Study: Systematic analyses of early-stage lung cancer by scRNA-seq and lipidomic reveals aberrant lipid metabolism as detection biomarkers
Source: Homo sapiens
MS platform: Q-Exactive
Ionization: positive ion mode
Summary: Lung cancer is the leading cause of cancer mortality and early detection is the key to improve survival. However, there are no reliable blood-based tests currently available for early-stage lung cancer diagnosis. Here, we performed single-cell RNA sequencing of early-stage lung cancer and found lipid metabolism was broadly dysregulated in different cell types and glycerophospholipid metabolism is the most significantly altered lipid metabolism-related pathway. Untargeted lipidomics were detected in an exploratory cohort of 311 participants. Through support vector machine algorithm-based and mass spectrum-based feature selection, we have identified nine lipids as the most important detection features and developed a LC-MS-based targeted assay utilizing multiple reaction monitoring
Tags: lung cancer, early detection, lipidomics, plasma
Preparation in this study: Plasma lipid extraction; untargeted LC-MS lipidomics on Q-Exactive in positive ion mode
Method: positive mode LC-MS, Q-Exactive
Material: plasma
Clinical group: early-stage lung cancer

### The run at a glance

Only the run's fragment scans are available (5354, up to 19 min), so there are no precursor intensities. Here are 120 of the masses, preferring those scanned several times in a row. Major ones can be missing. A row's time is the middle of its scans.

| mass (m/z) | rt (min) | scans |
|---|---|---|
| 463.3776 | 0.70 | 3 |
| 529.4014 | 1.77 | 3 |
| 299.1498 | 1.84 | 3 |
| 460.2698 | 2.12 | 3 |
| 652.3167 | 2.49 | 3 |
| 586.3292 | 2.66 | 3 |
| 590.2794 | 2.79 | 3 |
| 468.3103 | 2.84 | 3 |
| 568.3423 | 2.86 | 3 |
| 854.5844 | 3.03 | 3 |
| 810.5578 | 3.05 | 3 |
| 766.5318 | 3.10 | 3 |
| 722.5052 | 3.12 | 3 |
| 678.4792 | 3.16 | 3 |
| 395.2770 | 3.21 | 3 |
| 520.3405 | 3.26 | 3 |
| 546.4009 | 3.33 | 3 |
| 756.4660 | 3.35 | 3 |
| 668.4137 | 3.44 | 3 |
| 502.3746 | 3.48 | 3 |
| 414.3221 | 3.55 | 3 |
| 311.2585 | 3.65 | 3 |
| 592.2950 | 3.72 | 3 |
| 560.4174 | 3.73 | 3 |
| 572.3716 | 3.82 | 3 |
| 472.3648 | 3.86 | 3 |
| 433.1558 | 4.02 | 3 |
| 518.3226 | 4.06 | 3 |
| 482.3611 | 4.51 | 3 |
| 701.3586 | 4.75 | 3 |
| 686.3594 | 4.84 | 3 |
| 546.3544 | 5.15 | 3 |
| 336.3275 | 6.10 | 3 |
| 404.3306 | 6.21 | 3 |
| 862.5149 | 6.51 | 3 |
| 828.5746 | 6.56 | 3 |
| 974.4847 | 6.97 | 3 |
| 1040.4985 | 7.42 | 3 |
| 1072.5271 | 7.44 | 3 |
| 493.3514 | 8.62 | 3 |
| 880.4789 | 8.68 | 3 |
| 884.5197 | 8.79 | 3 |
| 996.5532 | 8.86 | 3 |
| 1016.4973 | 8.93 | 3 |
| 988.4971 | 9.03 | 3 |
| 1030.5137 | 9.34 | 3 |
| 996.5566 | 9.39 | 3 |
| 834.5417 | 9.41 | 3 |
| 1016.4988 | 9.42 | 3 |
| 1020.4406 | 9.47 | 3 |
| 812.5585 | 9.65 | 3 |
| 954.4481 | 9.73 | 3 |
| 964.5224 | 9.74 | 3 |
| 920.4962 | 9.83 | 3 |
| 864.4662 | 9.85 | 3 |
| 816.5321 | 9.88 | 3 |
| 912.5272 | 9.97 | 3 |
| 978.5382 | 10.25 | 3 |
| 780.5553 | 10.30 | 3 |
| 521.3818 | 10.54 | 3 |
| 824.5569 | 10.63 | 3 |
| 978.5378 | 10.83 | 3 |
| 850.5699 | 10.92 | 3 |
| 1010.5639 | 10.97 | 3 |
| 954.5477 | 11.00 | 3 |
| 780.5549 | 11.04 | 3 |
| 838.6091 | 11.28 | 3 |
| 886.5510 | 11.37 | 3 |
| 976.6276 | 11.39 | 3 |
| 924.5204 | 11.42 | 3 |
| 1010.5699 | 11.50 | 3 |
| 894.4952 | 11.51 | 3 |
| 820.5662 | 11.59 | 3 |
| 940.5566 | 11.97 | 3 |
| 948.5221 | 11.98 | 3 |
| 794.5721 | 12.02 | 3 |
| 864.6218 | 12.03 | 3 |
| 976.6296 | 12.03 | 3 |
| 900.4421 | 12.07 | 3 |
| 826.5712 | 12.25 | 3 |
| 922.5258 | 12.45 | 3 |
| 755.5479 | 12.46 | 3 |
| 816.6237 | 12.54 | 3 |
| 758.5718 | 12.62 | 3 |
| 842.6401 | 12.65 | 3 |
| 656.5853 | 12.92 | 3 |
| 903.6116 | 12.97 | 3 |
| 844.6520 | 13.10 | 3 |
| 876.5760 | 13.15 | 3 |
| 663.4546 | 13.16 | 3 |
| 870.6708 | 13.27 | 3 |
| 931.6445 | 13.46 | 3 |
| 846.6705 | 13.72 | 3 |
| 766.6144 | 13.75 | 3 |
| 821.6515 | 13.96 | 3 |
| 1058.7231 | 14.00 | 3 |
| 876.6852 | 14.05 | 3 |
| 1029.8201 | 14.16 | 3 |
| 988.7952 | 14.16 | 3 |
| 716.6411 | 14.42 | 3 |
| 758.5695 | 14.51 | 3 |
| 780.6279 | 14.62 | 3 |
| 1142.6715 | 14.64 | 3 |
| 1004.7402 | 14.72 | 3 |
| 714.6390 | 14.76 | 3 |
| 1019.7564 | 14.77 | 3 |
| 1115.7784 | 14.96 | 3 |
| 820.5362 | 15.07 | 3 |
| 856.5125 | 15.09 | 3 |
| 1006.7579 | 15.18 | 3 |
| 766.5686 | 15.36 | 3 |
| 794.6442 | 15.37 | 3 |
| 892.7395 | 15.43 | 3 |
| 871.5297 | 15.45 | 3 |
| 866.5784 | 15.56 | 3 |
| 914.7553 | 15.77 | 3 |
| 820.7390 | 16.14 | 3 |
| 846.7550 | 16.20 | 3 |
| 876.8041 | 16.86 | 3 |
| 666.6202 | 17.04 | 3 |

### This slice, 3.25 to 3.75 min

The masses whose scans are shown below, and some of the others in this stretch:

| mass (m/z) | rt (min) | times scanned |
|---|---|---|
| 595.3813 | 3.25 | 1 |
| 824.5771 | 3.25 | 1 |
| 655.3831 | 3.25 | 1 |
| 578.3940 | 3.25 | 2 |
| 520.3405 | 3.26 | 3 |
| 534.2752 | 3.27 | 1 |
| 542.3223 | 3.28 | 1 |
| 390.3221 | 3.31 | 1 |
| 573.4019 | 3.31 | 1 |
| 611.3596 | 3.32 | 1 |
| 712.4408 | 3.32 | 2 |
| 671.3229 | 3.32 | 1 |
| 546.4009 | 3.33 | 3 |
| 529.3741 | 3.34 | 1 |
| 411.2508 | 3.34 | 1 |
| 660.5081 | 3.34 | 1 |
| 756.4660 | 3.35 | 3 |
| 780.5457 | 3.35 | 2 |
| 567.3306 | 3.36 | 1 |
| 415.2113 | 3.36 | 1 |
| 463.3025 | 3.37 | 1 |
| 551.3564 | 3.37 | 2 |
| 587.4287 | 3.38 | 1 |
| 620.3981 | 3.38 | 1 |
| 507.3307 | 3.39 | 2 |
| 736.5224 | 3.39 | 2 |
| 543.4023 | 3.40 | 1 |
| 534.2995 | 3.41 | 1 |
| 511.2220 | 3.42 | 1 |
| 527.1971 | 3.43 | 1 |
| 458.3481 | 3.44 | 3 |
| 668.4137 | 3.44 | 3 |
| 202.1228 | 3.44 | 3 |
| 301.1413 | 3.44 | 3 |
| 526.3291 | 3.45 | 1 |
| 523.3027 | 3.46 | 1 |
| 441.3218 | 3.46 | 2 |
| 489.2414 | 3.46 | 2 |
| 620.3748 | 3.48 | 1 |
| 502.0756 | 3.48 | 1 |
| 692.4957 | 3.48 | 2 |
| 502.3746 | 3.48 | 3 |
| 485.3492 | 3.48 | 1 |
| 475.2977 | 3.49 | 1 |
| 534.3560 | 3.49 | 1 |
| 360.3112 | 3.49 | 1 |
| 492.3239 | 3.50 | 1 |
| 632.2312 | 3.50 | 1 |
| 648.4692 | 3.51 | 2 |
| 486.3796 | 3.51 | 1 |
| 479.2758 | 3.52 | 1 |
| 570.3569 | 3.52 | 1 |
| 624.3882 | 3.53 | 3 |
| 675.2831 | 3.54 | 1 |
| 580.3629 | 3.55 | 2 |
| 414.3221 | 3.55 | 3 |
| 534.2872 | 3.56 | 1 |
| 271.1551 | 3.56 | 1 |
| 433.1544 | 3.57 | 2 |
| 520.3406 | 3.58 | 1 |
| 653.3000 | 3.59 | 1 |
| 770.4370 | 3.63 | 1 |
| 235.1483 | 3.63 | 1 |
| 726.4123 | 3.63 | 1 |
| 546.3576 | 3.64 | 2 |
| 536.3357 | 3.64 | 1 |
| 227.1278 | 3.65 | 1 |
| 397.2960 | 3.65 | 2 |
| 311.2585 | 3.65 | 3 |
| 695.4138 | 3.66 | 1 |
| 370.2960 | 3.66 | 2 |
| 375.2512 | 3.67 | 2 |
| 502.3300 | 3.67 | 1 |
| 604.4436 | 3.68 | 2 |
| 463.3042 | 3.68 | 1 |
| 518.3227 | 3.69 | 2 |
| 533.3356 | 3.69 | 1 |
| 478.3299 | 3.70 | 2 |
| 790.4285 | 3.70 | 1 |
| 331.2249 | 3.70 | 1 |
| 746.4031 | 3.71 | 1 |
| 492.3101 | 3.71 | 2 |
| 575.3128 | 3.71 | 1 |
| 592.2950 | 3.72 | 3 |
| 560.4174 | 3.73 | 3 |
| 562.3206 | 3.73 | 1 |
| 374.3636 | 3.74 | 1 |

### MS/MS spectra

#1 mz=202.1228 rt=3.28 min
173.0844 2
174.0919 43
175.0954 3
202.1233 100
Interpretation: Tentatively 6-ethoxy-2,4-dimethylquinoline, CCOc1ccc2nc(C)cc(C)c2c1 (C13H15NO, [M+H]+). Confidence 0.67.
Possible structures for C13H15NO [M+H]+ (probability):
- 67% 6-ethoxy-2,4-dimethylquinoline, CCOc1ccc2nc(C)cc(C)c2c1
- 33% other
Annotated peaks:
- 202.1233 = C13H16NO+ precursor
- 174.0919 = C11H12NO+ loss of C2H4

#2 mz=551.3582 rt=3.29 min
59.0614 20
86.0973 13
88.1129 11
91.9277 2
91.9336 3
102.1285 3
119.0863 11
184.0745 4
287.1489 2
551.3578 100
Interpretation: Low-mass fragments fit 119.0863 C9H11+, 102.1285 C6H16N+, 88.1129 C5H14N+, 86.0973 C5H12N+, 59.0614 C2H7N2+.

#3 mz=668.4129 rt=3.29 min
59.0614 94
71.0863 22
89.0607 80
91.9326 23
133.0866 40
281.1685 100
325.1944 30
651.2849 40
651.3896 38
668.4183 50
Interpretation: Mass differences fit NH3 to 651.3896. Low-mass fragments fit 89.0607 C4H9O2+, 71.0863 C5H11+, 59.0614 C2H7N2+. Candidate ion formulas, none certain: C34H58N3O10+, score 0.38.

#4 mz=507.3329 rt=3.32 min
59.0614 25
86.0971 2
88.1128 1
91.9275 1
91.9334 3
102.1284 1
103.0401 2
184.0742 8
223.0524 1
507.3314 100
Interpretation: Low-mass fragments fit 103.0401 C4H7O3+, 102.1284 C6H16N+, 88.1128 C5H14N+, 86.0971 C5H12N+, 59.0614 C2H7N2+.

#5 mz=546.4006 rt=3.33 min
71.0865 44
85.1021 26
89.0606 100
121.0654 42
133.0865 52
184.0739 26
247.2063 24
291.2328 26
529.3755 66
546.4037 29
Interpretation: Tentatively CCCCCCCCCc1ccc(OCCOCCOCCOCCOCCOCCOCCO)cc1 (C29H52O8, [M+NH4]+). Confidence 0.55. Class: Phenol ethers.
Possible structures for C29H52O8 [M+NH4]+ (probability):
- 55% CCCCCCCCCc1ccc(OCCOCCOCCOCCOCCOCCOCCO)cc1
- 9% CCCCCCC(C)(C)c1ccc(OCCOCCOCCOCCOCCOCCOCCO)cc1
- 4% CCC(C)CCC(CC)c1ccc(OCCOCCOCCOCCOCCOCCOCCO)cc1
- 32% other
Annotated peaks:
- 546.4037 = C29H56NO8+ precursor
- 529.3755 = C29H53O8+ loss of NH3
- 291.2328 = C19H31O2+
- 247.2063 = C17H27O+
- 121.0654 = C8H9O+
- 85.1021 = C6H13+
- 71.0865 = C5H11+

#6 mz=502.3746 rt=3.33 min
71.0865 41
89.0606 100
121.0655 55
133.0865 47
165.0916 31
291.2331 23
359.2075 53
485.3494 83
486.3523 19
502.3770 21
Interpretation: Ion C27H52NO7+, likely [M+NH4]+ of C27H48O7; structure open. Confidence 0.97.
Possible structures for C27H48O7 [M+NH4]+ (probability):
- 21% CCCCCCC(C)(C)c1ccc(OCCOCCOCCOCCOCCOCCO)cc1
- 14% CCCCCCCCCc1ccc(OCCOCCOCCOCCOCCOCCO)cc1
- 65% other
Annotated peaks:
- 502.3770 = C27H52NO7+ precursor
- 485.3494 = C27H49O7+ loss of NH3
- 359.2075 = C18H31O7+ loss of C9H21N
- 165.0916 = C10H13O2+
- 121.0655 = C8H9O+
- 71.0865 = C5H11+

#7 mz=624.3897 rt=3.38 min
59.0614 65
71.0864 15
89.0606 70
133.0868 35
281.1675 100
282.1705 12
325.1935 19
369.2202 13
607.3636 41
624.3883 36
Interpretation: Mass differences fit NH3 to 607.3636. Low-mass fragments fit 89.0606 C4H9O2+, 71.0864 C5H11+, 59.0614 C2H7N2+.

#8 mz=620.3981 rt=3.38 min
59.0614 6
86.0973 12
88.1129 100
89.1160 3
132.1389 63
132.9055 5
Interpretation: Low-mass fragments fit 132.1389 C7H18NO+, 88.1129 C5H14N+, 86.0973 C5H12N+, 59.0614 C2H7N2+.

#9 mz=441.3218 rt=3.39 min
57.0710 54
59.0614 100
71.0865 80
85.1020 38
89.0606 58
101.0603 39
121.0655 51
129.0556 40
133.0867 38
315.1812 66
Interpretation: Ion formula C25H45O6+; adduct and structure open. Confidence 0.99. Class: Benzene and substituted derivatives.
Annotated peaks:
- 315.1812 = C16H27O6+ loss of C9H18
- 129.0556 = C6H9O3+
- 121.0655 = C8H9O+
- 101.0603 = C5H9O2+
- 85.1020 = C6H13+
- 71.0865 = C5H11+
- 57.0710 = C4H9+

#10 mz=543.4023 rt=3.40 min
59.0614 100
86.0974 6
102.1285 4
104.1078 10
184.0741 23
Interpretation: Best ion formula, uncertain: C29H55N2O7+. This ion alone may not settle the call. Confidence 0.58.
Annotated peaks:
- 104.1078 = C5H14NO+
- 86.0974 = C5H12N+
- 59.0614 = C2H7N2+

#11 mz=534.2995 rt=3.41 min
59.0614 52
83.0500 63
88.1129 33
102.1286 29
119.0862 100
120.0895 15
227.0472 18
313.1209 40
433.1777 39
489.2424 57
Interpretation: Best ion formula, uncertain: C24H50KNO7P+. This scan alone may not settle the call. Confidence 0.65.
Annotated peaks:
- 489.2424 = C22H43KO7P+ loss of C2H7N
- 433.1777 = C18H35KO7P+ loss of C6H15N
- 119.0862 = C9H11+
- 102.1286 = C6H16N+
- 88.1129 = C5H14N+
- 83.0500 = C5H7O+

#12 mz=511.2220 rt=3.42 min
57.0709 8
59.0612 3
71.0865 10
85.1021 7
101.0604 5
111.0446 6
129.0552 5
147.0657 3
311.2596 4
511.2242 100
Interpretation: Low-mass fragments fit 85.1021 C6H13+, 71.0865 C5H11+, 59.0612 C2H7N2+, 57.0709 C4H9+.

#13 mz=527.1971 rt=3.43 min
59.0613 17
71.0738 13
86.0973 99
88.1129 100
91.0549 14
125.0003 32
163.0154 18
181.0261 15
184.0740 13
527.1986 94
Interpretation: Low-mass fragments fit 91.0549 C7H7+, 88.1129 C5H14N+, 86.0973 C5H12N+, 59.0613 C2H7N2+. Candidate ion formulas, none certain: C32H28N2NaO4+, score 0.38.

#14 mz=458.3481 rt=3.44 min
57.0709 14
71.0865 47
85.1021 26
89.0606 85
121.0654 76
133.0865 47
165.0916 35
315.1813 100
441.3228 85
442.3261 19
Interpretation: Ion C25H48NO6+, likely [M+NH4]+ of C25H44O6; structure open. Confidence 0.98.
Possible structures for C25H44O6 [M+NH4]+ (probability):
- 28% CCCCCCC(C)(C)c1ccc(OCCOCCOCCOCCOCCO)cc1
- 14% CCCCCCCCCc1ccc(OCCOCCOCCOCCOCCO)cc1
- 58% other
Annotated peaks:
- 441.3228 = C25H45O6+ loss of NH3
- 315.1813 = C16H27O6+ loss of C9H21N
- 165.0916 = C10H13O2+
- 121.0654 = C8H9O+
- 85.1021 = C6H13+
- 71.0865 = C5H11+
- 57.0709 = C4H9+

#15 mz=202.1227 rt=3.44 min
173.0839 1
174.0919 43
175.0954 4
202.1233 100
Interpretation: Tentatively 6-ethoxy-2,4-dimethylquinoline, CCOc1ccc2nc(C)cc(C)c2c1 (C13H15NO, [M+H]+). Confidence 0.67.
Possible structures for C13H15NO [M+H]+ (probability):
- 67% 6-ethoxy-2,4-dimethylquinoline, CCOc1ccc2nc(C)cc(C)c2c1
- 33% other
Annotated peaks:
- 202.1233 = C13H16NO+ precursor
- 174.0919 = C11H12NO+ loss of C2H4

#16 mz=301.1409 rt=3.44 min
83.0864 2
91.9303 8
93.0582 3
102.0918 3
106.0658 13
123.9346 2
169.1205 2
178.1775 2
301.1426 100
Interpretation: Low-mass fragments fit 106.0658 C7H8N+, 83.0864 C6H11+.

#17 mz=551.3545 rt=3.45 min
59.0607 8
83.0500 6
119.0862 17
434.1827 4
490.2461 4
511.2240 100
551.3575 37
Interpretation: Elutes with scan 5, and together they fit one molecule, C29H52O8, as [M+NH4]+ there and [M+Na]+ here. So this ion is probably C29H52NaO8+.

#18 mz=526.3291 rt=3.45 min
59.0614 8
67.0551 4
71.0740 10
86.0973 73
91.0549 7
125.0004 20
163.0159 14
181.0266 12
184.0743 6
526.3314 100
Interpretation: Low-mass fragments fit 91.0549 C7H7+, 86.0973 C5H12N+, 67.0551 C5H7+, 59.0614 C2H7N2+. Candidate ion formulas, none certain: C30H44N3O5+, score 0.10.

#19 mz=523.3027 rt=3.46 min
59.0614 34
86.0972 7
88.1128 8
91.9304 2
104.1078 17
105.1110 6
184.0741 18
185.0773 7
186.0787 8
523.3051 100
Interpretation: Comes out with scan 6, and the two masses fit one molecule, C27H48O7, as [M+NH4]+ there and [M+K]+ here. Without that clue: Low-mass fragments fit 104.1078 C5H14NO+, 88.1128 C5H14N+, 86.0972 C5H12N+, 59.0614 C2H7N2+.

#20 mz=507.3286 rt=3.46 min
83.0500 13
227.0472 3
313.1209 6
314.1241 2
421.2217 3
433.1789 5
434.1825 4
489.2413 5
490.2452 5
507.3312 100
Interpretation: Ion formula C27H48NaO7+; adduct and structure open. This ion alone may not settle the call.

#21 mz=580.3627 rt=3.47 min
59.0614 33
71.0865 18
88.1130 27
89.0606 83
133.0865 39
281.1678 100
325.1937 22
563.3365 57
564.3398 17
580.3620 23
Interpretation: Best ion formula, uncertain: C29H55ClNO8+. Confidence 0.64.
Annotated peaks:
- 580.3620 = C29H55ClNO8+ precursor
- 563.3365 = C29H52ClO8+ loss of NH3
- 281.1678 = C17H26ClO+
- 71.0865 = C5H11+

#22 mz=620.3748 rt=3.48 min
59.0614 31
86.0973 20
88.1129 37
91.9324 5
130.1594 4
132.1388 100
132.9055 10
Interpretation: Low-mass fragments fit 132.1388 C7H18NO+, 88.1129 C5H14N+, 86.0973 C5H12N+, 59.0614 C2H7N2+.

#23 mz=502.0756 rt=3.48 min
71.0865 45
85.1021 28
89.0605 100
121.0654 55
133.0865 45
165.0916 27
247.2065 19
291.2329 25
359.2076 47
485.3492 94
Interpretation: Low-mass fragments fit 89.0605 C4H9O2+, 85.1021 C6H13+, 71.0865 C5H11+.

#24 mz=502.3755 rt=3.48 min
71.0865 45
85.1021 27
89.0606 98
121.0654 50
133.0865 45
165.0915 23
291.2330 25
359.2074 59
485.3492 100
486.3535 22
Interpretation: Ion C27H52NO7+, likely [M+NH4]+ of C27H48O7; structure open. Confidence 0.97.
Possible structures for C27H48O7 [M+NH4]+ (probability):
- 21% CCCCCCC(C)(C)c1ccc(OCCOCCOCCOCCOCCOCCO)cc1
- 14% CCCCCCCCCc1ccc(OCCOCCOCCOCCOCCOCCO)cc1
- 65% other
Annotated peaks:
- 485.3492 = C27H49O7+ loss of NH3
- 359.2074 = C18H31O7+ loss of C9H21N
- 165.0915 = C10H13O2+
- 121.0654 = C8H9O+
- 85.1021 = C6H13+
- 71.0865 = C5H11+

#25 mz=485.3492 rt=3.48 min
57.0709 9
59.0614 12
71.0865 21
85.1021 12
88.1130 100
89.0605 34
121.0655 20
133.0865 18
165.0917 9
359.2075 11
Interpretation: Appears at about the same time as scan 6, and the two masses fit one molecule, C27H48O7, as [M+NH4]+ there and [M+H]+ here. The ion is then C27H49O7+.
Annotated peaks:
- 359.2075 = C18H31O7+ loss of C9H18
- 165.0917 = C10H13O2+
- 121.0655 = C8H9O+
- 85.1021 = C6H13+
- 71.0865 = C5H11+
- 57.0709 = C4H9+

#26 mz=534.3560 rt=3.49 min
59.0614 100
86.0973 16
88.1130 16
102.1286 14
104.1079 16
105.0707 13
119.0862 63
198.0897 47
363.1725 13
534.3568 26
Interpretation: Best ion formula, uncertain: C27H53NO7P+. Confidence 0.61.
Annotated peaks:
- 534.3568 = C27H53NO7P+ precursor
- 198.0897 = C6H17NO4P+
- 119.0862 = C9H11+
- 105.0707 = C8H9+
- 104.1079 = C5H14NO+
- 102.1286 = C6H16N+
- 88.1130 = C5H14N+
- 86.0973 = C5H12N+

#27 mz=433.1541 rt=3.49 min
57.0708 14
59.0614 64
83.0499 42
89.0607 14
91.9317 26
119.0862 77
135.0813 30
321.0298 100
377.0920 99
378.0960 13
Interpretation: Mass differences fit C4H8 to 377.0920. Low-mass fragments fit 119.0862 C9H11+, 89.0607 C4H9O2+, 59.0614 C2H7N2+, 57.0708 C4H9+. Candidate ion formulas, none certain: C21H26N2O6P+, score 0.20.

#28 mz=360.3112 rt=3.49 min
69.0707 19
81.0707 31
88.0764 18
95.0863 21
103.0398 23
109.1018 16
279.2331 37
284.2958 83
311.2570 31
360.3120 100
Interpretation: Low-mass fragments fit 109.1018 C8H13+, 103.0398 C4H7O3+, 95.0863 C7H11+, 88.0764 C4H10NO+, 81.0707 C6H9+, 69.0707 C5H9+.

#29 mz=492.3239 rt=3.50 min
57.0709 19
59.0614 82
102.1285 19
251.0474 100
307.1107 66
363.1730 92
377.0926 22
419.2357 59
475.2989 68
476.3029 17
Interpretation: Ion C28H47NO4P+, likely [M+NH4]+ of C28H43O4P; structure open. Confidence 0.86. Class: Organic phosphoric acids and derivatives.
Possible structures for C28H43O4P [M+NH4]+ (probability):
- 50% bis(2,4-ditert-butylphenyl) hydrogen phosphate, CC(C)(C)c1ccc(OP(=O)(O)Oc2ccc(C(C)(C)C)cc2C(C)(C)C)c(C(C)(C)C)c1
- 4% bis(3,5-ditert-butylphenyl) hydrogen phosphate, CC(C)(C)c1cc(OP(=O)(O)Oc2cc(C(C)(C)C)cc(C(C)(C)C)c2)cc(C(C)(C)C)c1
- 4% bis(2,6-ditert-butylphenyl) hydrogen phosphate, CC(C)(C)c1cccc(C(C)(C)C)c1OP(=O)(O)Oc1c(C(C)(C)C)cccc1C(C)(C)C
- 4% bis(2,3-ditert-butylphenyl) hydrogen phosphate, CC(C)(C)c1cccc(OP(=O)(O)Oc2cccc(C(C)(C)C)c2C(C)(C)C)c1C(C)(C)C
- 38% other
Annotated peaks:
- 475.2989 = C28H44O4P+ loss of NH3
- 419.2357 = C24H36O4P+ loss of C4H11N
- 363.1730 = C20H28O4P+ loss of C8H19N
- 307.1107 = C16H20O4P+ loss of C12H27N
- 251.0474 = C12H12O4P+
- 57.0709 = C4H9+

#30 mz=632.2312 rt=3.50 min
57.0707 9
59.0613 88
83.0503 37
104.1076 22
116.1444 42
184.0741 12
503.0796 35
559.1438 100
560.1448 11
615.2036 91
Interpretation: Low-mass fragments fit 116.1444 C7H18N+, 104.1076 C5H14NO+, 83.0503 C5H7O+, 59.0613 C2H7N2+, 57.0707 C4H9+. Candidate ion formulas, none certain: C26H38N3O15+, score 0.39.

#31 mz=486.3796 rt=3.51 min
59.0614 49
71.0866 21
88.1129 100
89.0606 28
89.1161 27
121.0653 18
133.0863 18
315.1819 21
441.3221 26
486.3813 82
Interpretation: Best ion formula, uncertain: C27H52NO6+. Confidence 0.58.
Annotated peaks:
- 486.3813 = C27H52NO6+ precursor
- 441.3221 = C25H45O6+ loss of C2H7N
- 315.1819 = C16H27O6+ loss of C11H25N
- 121.0653 = C8H9O+
- 71.0866 = C5H11+

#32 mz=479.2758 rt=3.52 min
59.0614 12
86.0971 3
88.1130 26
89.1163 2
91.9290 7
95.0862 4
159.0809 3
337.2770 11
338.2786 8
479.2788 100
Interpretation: Appears at about the same time as scan 14, and the two masses fit one molecule, C25H44O6, as [M+NH4]+ there and [M+K]+ here. Without that clue: Low-mass fragments fit 95.0862 C7H11+, 88.1130 C5H14N+, 86.0971 C5H12N+, 59.0614 C2H7N2+.

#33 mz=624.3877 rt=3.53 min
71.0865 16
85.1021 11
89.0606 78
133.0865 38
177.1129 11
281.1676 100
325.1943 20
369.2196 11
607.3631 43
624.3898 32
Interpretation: Mass differences fit NH3 to 607.3631. Candidate ion formulas, none certain: C30H59NO10P+, score 0.61. Assuming C30H59NO10P+: fragment formulas: 607.3631 C30H56O10P+, 325.1943 C18H30O3P+, 177.1129 C8H17O4+, 133.0865 C6H13O3+, 89.0606 C4H9O2+, 85.1021 C6H13+, 71.0865 C5H11+.

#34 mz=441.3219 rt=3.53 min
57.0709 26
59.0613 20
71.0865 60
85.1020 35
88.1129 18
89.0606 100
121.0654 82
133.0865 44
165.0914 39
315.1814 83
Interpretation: Comes out with scan 14, and together they fit one molecule, C25H44O6, as [M+NH4]+ there and [M+H]+ here. [M+H]+ of C25H44O6; a weak lead is CCCCCCC(C)(C)c1ccc(OCCOCCOCCOCCOCCO)cc1 or something close to it. Confidence 0.51. Class: Benzene and substituted derivatives.
Possible structures for C25H44O6 [M+H]+ (probability):
- 19% CCCCCCC(C)(C)c1ccc(OCCOCCOCCOCCOCCO)cc1
- 13% CCCCCCCCCc1ccc(OCCOCCOCCOCCOCCO)cc1
- 68% other
Annotated peaks:
- 315.1814 = C16H27O6+ loss of C9H18
- 165.0914 = C10H13O2+
- 121.0654 = C8H9O+
- 85.1020 = C6H13+
- 71.0865 = C5H11+
- 57.0709 = C4H9+

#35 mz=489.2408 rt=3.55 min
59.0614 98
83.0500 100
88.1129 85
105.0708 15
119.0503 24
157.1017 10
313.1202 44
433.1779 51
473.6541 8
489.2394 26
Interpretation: Mass differences fit C4H8 to 433.1779. Low-mass fragments fit 157.1017 C12H13+, 105.0708 C8H9+, 88.1129 C5H14N+, 59.0614 C2H7N2+.

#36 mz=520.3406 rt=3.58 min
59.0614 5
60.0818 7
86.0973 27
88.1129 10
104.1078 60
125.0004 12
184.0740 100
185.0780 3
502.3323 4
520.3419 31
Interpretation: Ion C26H51NO7P+, likely [M+H]+ of C26H50NO7P; structure open. Confidence 0.94.
Annotated peaks:
- 520.3419 = C26H51NO7P+ precursor
- 502.3323 = C26H49NO6P+ loss of H2O
- 125.0004 = C2H6O4P+
- 104.1078 = C5H14NO+
- 88.1129 = C5H14N+
- 86.0973 = C5H12N+
- 60.0818 = C3H10N+

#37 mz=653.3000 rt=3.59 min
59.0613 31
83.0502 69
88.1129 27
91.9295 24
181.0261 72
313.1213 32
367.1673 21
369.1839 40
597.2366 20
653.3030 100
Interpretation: Best ion formula, uncertain: C33H51O9P2+. This ion alone may not settle the call. Confidence 0.70.
Annotated peaks:
- 653.3030 = C33H51O9P2+ precursor
- 369.1839 = C19H30O5P+
- 313.1213 = C15H22O5P+
- 181.0261 = C5H10O5P+
- 83.0502 = C5H7O+

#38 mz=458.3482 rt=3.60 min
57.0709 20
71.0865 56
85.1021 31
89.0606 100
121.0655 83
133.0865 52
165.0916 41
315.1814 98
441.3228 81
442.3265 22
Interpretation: Appears at about the same time as scan 34, and together they fit one molecule, C25H44O6, as [M+H]+ there and [M+NH4]+ here. So this ion is probably C25H48NO6+.
Possible structures for C25H44O6 [M+NH4]+ (probability):
- 28% CCCCCCC(C)(C)c1ccc(OCCOCCOCCOCCOCCO)cc1
- 14% CCCCCCCCCc1ccc(OCCOCCOCCOCCOCCO)cc1
- 58% other
Annotated peaks:
- 441.3228 = C25H45O6+ loss of NH3
- 315.1814 = C16H27O6+ loss of C9H21N
- 165.0916 = C10H13O2+
- 121.0655 = C8H9O+
- 85.1021 = C6H13+
- 71.0865 = C5H11+
- 57.0709 = C4H9+

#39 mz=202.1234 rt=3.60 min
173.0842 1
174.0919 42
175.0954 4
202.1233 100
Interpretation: Tentatively 6-ethoxy-2,4-dimethylquinoline, CCOc1ccc2nc(C)cc(C)c2c1 (C13H15NO, [M+H]+). Confidence 0.67. Class: Quinolines and derivatives.
Possible structures for C13H15NO [M+H]+ (probability):
- 67% 6-ethoxy-2,4-dimethylquinoline, CCOc1ccc2nc(C)cc(C)c2c1
- 33% other
Annotated peaks:
- 202.1233 = C13H16NO+ precursor
- 174.0919 = C11H12NO+ loss of C2H4

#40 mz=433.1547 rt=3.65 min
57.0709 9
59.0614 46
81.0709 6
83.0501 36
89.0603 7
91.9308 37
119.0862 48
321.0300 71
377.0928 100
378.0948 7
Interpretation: Mass differences fit C4H8 to 377.0928. Low-mass fragments fit 119.0862 C9H11+, 89.0603 C4H9O2+, 81.0709 C6H9+, 59.0614 C2H7N2+, 57.0709 C4H9+. Candidate ion formulas, none certain: C20H25N4O5S+, score 0.22; C28H21N2O3+, score 0.08.

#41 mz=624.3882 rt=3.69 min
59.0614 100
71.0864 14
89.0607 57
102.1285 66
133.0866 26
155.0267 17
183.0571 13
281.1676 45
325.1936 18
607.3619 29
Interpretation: Mass differences fit NH3 to 607.3619. Low-mass fragments fit 102.1285 C6H16N+, 89.0607 C4H9O2+, 71.0864 C5H11+, 59.0614 C2H7N2+. Candidate ion formulas, none certain: C32H54N3O9+, score 0.36.

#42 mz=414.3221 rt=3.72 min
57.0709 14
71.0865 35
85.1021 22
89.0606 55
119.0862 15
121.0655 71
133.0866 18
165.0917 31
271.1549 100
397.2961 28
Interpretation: Ion C23H44NO5+, likely [M+NH4]+ of C23H40O5; structure open. Confidence 0.97.
Annotated peaks:
- 397.2961 = C23H41O5+ loss of NH3
- 271.1549 = C14H23O5+ loss of C9H21N
- 165.0917 = C10H13O2+
- 121.0655 = C8H9O+
- 119.0862 = C9H11+
- 85.1021 = C6H13+
- 71.0865 = C5H11+
- 57.0709 = C4H9+

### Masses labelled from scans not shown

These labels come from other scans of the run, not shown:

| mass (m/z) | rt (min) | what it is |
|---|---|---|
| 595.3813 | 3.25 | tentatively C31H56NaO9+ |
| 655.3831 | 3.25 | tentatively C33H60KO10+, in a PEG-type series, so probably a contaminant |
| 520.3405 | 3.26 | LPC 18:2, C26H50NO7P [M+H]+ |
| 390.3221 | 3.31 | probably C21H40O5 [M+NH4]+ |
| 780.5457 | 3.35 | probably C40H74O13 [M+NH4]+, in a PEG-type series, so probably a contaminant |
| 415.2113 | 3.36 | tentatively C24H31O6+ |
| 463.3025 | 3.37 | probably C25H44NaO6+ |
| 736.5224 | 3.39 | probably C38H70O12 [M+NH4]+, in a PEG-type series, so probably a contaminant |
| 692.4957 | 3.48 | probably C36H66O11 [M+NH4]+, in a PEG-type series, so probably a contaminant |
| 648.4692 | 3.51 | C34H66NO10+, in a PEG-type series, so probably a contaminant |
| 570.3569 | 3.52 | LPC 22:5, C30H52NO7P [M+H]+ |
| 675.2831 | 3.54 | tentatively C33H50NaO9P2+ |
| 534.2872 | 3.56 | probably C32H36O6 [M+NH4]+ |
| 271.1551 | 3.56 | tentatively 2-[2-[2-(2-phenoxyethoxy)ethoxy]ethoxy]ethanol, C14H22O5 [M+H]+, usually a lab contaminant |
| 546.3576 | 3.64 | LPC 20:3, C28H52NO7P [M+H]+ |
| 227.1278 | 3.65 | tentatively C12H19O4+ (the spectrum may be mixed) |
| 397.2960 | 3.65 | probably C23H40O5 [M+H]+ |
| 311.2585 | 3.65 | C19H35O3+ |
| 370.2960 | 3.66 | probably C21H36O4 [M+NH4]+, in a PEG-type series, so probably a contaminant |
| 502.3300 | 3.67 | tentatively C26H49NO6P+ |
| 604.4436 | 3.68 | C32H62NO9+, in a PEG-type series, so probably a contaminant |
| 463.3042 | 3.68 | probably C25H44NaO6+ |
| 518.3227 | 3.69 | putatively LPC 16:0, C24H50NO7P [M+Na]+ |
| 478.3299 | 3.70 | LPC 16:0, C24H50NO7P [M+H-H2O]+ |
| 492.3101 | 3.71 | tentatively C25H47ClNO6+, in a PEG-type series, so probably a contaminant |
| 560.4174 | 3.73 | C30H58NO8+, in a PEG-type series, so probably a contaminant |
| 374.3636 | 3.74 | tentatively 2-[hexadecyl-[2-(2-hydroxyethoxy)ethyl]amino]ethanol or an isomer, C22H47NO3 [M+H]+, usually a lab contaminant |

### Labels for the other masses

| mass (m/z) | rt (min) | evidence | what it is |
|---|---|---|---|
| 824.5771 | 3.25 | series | likely an ethoxylated polymer, one of a series with steps of C2H4O |
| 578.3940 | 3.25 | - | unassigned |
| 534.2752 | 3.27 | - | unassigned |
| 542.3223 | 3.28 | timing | probably [M+Na]+ of the molecule that gives 520.3405 (LPC 18:2) |
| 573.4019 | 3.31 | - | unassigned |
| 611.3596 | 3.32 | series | likely an ethoxylated polymer, one of a series with steps of C2H4O |
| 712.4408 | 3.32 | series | likely an ethoxylated polymer, one of a series with steps of C2H4O |
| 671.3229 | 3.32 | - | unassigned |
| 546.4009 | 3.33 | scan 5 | tentatively CCCCCCCCCc1ccc(OCCOCCOCCOCCOCCOCCOCCO)cc1, C29H52O8 [M+NH4]+, usually a lab contaminant |
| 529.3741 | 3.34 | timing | probably [M+H]+ of the molecule that gives 546.4009 (tentatively CCCCCCCCCc1ccc(OCCOCCOCCOCCOCCOCCOCCO)cc1), usually a lab contaminant |
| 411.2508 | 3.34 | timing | probably [M+K]+ of the molecule that gives 390.3221 (C21H40O5) |
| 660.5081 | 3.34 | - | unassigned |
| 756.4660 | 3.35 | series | likely an ethoxylated polymer, one of a series with steps of C2H4O |
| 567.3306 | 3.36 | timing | probably [M+K]+ of the molecule that gives 546.4009 (tentatively CCCCCCCCCc1ccc(OCCOCCOCCOCCOCCOCCOCCO)cc1), usually a lab contaminant |
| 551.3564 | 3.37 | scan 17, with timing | probably [M+Na]+ of the molecule that gives 546.4009 (tentatively CCCCCCCCCc1ccc(OCCOCCOCCOCCOCCOCCOCCO)cc1), usually a lab contaminant |
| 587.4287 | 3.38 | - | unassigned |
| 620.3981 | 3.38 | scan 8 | unassigned |
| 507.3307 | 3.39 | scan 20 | probably C27H48NaO7+ |
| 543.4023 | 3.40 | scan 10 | tentatively C29H55N2O7+ |
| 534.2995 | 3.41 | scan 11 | tentatively C24H50KNO7P+ |
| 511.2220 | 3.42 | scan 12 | unassigned |
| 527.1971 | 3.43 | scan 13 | unassigned |
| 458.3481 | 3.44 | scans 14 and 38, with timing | probably [M+NH4]+ of the molecule that gives 441.3218 (tentatively CCCCCCC(C)(C)c1ccc(OCCOCCOCCOCCOCCO)cc1 or an isomer), usually a lab contaminant |
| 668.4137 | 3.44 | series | likely an ethoxylated polymer, one of a series with steps of C2H4O |
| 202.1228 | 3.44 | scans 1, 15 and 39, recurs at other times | tentatively 6-ethoxy-2,4-dimethylquinoline, C13H15NO [M+H]+ (perhaps background, or a peak's tail) |
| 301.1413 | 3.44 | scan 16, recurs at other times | unassigned (perhaps background, or a peak's tail) |
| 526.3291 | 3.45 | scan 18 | unassigned |
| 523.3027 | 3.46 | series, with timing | probably [M+K]+ of the molecule that gives 502.3746 (C27H48O7), in a PEG-type series, so probably a contaminant |
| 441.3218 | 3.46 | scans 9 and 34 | tentatively CCCCCCC(C)(C)c1ccc(OCCOCCOCCOCCOCCO)cc1 or an isomer, C25H44O6 [M+H]+, usually a lab contaminant |
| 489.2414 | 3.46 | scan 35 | unassigned |
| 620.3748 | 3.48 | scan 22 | unassigned |
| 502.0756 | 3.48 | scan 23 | unassigned |
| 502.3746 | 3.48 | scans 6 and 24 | probably C27H48O7 [M+NH4]+, in a PEG-type series, so probably a contaminant |
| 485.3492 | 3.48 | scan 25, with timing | probably [M+H]+ of the molecule that gives 502.3746 (C27H48O7), in a PEG-type series, so probably a contaminant |
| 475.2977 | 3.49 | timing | probably [M+H]+ of the molecule that gives 492.3239 (C28H43O4P) |
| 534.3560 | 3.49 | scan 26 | tentatively C27H53NO7P+ |
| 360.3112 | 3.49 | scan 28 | unassigned |
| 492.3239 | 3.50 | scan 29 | probably C28H43O4P [M+NH4]+ |
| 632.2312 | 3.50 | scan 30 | unassigned |
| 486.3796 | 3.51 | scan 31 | tentatively C27H52NO6+ |
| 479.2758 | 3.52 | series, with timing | probably [M+K]+ of the molecule that gives 441.3218 (tentatively CCCCCCC(C)(C)c1ccc(OCCOCCOCCOCCOCCO)cc1 or an isomer), usually a lab contaminant |
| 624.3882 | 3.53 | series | likely an ethoxylated polymer, one of a series with steps of C2H4O |
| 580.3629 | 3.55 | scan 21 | tentatively C29H55ClNO8+, in a PEG-type series, so probably a contaminant |
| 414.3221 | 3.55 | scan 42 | probably C23H40O5 [M+NH4]+, in a PEG-type series, so probably a contaminant |
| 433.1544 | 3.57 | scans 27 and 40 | unassigned |
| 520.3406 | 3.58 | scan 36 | probably C26H50NO7P [M+H]+ |
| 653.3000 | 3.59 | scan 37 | tentatively C33H51O9P2+ |
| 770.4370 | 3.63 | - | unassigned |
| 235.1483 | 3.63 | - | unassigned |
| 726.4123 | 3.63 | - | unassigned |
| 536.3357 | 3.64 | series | likely an ethoxylated polymer, one of a series with steps of C2H4O |
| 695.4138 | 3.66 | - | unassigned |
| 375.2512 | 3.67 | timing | probably [M+Na]+ of the molecule that gives 370.2960 (C21H36O4), in a PEG-type series, so probably a contaminant |
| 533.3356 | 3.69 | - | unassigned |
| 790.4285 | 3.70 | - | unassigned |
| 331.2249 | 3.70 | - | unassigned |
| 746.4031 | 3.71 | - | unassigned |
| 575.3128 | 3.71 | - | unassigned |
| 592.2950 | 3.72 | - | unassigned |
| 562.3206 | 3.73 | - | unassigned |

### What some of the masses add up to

- At 3.26 min, 2 masses probably come from one molecule, LPC 18:2 (C26H50NO7P): 520.3405 [M+H]+ and 542.3223 [M+Na]+.
- At 3.31 min, 2 masses probably come from one molecule, C21H40O5: 390.3221 [M+NH4]+ and 411.2508 [M+K]+.
- At 3.33 min, 4 masses probably come from one molecule, tentatively CCCCCCCCCc1ccc(OCCOCCOCCOCCOCCOCCOCCO)cc1 (C29H52O8), usually a lab contaminant: 546.4009 [M+NH4]+, 529.3741 [M+H]+, 551.3564 [M+Na]+ and 567.3306 [M+K]+.
- At 3.46 min, 3 masses probably come from one molecule, tentatively CCCCCCC(C)(C)c1ccc(OCCOCCOCCOCCOCCO)cc1 or an isomer (C25H44O6), usually a lab contaminant: 441.3218 [M+H]+, 458.3481 [M+NH4]+ and 479.2758 [M+K]+.
- At 3.48 min, 3 masses probably come from one molecule, C27H48O7, in a PEG-type series, so probably a contaminant: 502.3746 [M+NH4]+, 485.3492 [M+H]+ and 523.3027 [M+K]+.
- At 3.50 min, 2 masses probably come from one molecule, C28H43O4P: 492.3239 [M+NH4]+ and 475.2977 [M+H]+.
- At 3.66 min, 2 masses probably come from one molecule, C21H36O4, in a PEG-type series, so probably a contaminant: 370.2960 [M+NH4]+ and 375.2512 [M+Na]+.